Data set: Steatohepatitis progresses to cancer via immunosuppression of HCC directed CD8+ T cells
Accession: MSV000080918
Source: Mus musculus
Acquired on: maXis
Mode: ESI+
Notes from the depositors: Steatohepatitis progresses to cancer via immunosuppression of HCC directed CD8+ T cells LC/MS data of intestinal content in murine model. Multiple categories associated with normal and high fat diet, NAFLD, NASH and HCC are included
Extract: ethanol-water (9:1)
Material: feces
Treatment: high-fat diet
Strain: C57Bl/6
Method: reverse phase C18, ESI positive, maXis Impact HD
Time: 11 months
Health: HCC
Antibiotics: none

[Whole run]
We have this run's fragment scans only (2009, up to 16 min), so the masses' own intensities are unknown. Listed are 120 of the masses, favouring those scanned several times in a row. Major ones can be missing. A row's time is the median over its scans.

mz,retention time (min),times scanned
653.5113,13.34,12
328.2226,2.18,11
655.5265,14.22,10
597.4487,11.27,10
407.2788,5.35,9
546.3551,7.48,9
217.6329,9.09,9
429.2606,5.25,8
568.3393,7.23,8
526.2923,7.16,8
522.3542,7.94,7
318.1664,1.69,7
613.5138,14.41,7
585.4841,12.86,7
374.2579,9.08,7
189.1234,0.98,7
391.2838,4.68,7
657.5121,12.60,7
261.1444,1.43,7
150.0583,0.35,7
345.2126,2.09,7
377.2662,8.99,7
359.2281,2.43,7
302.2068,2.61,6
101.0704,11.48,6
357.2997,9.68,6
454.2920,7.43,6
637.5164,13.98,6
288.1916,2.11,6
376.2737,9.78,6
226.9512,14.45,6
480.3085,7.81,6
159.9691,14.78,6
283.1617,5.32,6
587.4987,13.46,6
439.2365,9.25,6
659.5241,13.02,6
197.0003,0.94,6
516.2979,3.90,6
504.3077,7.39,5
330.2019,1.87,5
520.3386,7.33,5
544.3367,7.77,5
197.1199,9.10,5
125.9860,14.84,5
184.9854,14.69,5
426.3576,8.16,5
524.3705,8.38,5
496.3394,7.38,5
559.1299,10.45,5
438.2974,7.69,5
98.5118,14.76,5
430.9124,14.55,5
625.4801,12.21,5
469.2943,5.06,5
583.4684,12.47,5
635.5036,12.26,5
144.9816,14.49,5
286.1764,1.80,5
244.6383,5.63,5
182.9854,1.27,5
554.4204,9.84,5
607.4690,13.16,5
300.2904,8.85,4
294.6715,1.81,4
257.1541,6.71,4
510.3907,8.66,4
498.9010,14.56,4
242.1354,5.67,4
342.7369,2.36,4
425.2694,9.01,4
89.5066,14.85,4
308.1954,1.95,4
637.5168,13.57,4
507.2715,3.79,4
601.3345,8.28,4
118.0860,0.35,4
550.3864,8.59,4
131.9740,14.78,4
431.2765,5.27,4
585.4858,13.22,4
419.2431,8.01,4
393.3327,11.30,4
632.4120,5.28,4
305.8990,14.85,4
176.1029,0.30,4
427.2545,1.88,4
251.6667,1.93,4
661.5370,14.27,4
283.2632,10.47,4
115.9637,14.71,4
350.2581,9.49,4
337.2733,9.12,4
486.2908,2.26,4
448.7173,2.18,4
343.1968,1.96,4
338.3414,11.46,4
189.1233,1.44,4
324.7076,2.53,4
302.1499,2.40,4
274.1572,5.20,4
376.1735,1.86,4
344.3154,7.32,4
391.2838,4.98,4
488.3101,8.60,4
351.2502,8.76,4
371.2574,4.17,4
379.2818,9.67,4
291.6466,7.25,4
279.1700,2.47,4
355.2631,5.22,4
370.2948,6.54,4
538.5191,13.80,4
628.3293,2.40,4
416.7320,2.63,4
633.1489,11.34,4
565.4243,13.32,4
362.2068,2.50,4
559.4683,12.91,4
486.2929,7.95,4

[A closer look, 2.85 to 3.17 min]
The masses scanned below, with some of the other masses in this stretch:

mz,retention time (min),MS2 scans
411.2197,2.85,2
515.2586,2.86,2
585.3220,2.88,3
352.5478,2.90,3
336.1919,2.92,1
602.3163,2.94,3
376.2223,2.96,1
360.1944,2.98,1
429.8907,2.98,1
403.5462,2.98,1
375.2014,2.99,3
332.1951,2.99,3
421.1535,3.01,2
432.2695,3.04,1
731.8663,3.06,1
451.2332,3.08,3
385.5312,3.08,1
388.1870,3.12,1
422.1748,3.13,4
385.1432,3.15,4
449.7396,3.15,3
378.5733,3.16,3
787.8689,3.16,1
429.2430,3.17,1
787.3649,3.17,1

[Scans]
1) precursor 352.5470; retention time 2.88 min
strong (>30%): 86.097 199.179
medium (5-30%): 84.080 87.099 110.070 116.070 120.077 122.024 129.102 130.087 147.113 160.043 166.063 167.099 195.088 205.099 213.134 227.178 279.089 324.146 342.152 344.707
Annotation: By mass alone: 129.102 C6H13N2O+, 116.070 C5H10NO2+, 86.097 C5H12N+, 84.080 C5H10N+.

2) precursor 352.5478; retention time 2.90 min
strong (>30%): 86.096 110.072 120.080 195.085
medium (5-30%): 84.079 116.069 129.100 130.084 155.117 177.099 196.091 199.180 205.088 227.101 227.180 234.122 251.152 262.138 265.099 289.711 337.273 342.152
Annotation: By mass alone: 120.080 C8H10N+, 86.096 C5H12N+.

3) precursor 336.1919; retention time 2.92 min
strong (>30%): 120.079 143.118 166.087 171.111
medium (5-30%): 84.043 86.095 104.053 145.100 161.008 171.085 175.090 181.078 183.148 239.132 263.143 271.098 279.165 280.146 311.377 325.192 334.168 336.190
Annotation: Tentative composition C17H26N3O4+.

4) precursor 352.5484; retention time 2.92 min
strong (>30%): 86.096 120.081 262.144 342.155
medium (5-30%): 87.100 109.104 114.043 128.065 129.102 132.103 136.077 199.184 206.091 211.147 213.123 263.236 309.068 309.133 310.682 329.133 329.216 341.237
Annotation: By mass alone: 129.102 C6H13N2O+, 120.081 C8H10N+, 86.096 C5H12N+.

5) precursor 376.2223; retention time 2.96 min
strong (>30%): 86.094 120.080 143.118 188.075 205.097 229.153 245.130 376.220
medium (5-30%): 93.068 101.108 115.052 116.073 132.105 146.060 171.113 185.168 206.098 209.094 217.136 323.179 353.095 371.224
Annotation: Likely formula C20H29N3O4 ([M+H]+, ion C20H30N3O4+).

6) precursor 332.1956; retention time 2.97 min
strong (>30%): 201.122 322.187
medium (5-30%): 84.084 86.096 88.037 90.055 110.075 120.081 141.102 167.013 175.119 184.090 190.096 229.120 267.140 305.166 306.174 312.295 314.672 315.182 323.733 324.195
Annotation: By mass alone: 141.102 C7H13N2O+, 120.081 C8H10N+, 90.055 C3H8NO2+, 86.096 C5H12N+.

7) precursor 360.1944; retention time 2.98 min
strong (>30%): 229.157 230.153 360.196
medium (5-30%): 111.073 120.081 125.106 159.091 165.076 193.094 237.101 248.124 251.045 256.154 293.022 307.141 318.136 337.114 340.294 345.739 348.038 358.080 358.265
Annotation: Tentative composition C16H30N3O4S+. A better scan would help confirm this.

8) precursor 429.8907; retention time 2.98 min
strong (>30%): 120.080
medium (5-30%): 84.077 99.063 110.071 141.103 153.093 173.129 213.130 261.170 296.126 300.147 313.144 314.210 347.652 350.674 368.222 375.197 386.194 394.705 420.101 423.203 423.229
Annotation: By mass alone: 120.080 C8H10N+, 110.071 C5H8N3+.

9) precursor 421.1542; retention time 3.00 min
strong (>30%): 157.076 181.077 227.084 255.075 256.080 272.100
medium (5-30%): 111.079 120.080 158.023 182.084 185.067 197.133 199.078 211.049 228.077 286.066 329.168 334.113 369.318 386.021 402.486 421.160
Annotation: Tentative composition C19H25N4O5S+. A better scan would help confirm this. Confidence 0.66.
Peak formulas, by exact mass: 120.080 = C8H10N+; 157.076 = C10H9N2+; 182.084 = C6H16NO3S+; 185.067 = C6H9N4O3+; 197.133 = C15H17+; 199.078 = C10H15O2S+; 227.084 = C10H15N2O2S+; 255.075 = C6H15N4O5S+; 286.066 = C16H14O3S+•

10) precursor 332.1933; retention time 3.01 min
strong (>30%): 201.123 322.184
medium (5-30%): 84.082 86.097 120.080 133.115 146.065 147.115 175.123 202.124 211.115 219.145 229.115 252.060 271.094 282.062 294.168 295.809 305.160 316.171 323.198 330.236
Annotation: By mass alone: 120.080 C8H10N+, 86.097 C5H12N+.

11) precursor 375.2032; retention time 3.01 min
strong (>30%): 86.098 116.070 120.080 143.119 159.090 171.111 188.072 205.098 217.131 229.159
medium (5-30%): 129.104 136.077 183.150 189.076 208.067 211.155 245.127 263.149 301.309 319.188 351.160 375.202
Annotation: Likely formula C19H26N4O4 ([M+H]+, ion C19H27N4O4+).

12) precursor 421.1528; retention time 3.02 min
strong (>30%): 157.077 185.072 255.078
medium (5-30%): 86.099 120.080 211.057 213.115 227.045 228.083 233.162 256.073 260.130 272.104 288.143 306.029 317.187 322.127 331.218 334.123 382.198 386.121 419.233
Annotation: Tentative composition C19H25N4O5S+. A better scan would help confirm this. Confidence 0.63.
Peak formulas, by exact mass: 120.080 = C8H10N+; 211.057 = C14H11S+; 213.115 = C14H15NO+•; 228.083 = C14H14NS+; 288.143 = C11H20N4O5+•; 306.029 = C13H10N2O5S+•; 317.187 = C18H25N2O3+; 322.127 = C14H18N4O5+•

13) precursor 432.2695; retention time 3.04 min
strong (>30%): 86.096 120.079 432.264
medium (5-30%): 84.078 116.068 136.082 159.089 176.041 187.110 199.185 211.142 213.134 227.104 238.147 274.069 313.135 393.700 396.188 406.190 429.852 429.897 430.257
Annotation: By mass alone: 86.096 C5H12N+.

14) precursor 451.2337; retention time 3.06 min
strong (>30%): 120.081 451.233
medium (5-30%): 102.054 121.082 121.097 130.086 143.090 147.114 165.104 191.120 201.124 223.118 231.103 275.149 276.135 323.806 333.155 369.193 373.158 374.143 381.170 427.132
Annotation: Tentative composition C25H31N4O4+. Confidence 0.56.
Peak formulas, by exact mass: 120.081 = C8H10N+; 121.097 = C4H13N2O2+; 130.086 = C6H12NO2+; 201.124 = C9H17N2O3+; 223.118 = C10H15N4O2+; 231.103 = C17H13N+•; 275.149 = C14H19N4O2+; 333.155 = C16H21N4O4+; 381.170 = C24H21N4O+; 451.233 = C25H31N4O4+ precursor

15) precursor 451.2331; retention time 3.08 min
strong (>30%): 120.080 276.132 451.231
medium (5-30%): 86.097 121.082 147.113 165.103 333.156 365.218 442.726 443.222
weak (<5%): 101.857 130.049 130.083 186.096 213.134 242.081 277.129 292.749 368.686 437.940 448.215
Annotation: By mass alone: 147.113 C6H15N2O2+, 120.080 C8H10N+, 86.097 C5H12N+.

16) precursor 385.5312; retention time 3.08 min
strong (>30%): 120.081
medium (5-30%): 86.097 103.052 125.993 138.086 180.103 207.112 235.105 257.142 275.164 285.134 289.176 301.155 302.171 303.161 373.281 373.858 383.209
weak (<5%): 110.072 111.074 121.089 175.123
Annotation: By mass alone: 120.081 C8H10N+, 86.097 C5H12N+.

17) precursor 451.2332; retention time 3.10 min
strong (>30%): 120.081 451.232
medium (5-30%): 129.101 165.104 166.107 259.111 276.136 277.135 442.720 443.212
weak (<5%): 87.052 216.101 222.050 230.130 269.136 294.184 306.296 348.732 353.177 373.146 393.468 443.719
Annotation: Tentative composition C25H31N4O4+. Confidence 0.55.
Peak formulas, by exact mass: 120.081 = C8H10N+; 129.101 = C6H13N2O+; 216.101 = C13H14NO2+; 222.050 = C9H8N3O4+; 259.111 = C19H15O+; 276.136 = C17H16N4+•; 294.184 = C20H24NO+; 353.177 = C23H21N4+

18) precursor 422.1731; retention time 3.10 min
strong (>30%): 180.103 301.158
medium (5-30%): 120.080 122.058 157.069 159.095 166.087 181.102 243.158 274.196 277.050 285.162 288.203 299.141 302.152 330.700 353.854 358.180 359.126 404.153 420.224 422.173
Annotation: By mass alone: 166.087 C9H12NO2+, 120.080 C8H10N+.

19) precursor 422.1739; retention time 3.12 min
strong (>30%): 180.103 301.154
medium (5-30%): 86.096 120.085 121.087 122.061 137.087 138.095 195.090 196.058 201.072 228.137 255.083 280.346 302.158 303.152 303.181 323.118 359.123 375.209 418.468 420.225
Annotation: By mass alone: 86.096 C5H12N+.

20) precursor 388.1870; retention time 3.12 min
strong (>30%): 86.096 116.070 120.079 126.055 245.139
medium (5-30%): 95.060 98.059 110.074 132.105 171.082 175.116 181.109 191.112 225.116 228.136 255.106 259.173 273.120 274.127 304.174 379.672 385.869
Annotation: Likely formula C20H25N3O5 ([M+H]+, ion C20H26N3O5+).

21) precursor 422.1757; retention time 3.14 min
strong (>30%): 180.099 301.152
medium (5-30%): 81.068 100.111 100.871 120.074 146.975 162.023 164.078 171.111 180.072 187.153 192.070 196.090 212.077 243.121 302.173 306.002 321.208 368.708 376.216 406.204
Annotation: No annotation.

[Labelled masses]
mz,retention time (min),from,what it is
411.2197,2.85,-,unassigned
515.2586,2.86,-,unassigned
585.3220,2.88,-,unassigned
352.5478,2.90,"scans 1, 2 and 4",unassigned
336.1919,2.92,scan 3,tentatively C17H26N3O4+
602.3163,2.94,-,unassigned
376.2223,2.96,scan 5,probably C20H29N3O4 [M+H]+
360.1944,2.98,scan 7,tentatively C16H30N3O4S+
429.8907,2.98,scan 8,unassigned
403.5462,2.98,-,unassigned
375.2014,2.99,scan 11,probably C19H26N4O4 [M+H]+
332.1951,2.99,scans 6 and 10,unassigned
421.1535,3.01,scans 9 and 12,tentatively C19H25N4O5S+
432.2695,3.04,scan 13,unassigned
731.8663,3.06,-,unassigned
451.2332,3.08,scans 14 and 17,tentatively C25H31N4O4+
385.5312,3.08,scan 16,unassigned
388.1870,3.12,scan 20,probably C20H25N3O5 [M+H]+
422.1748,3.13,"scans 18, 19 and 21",unassigned
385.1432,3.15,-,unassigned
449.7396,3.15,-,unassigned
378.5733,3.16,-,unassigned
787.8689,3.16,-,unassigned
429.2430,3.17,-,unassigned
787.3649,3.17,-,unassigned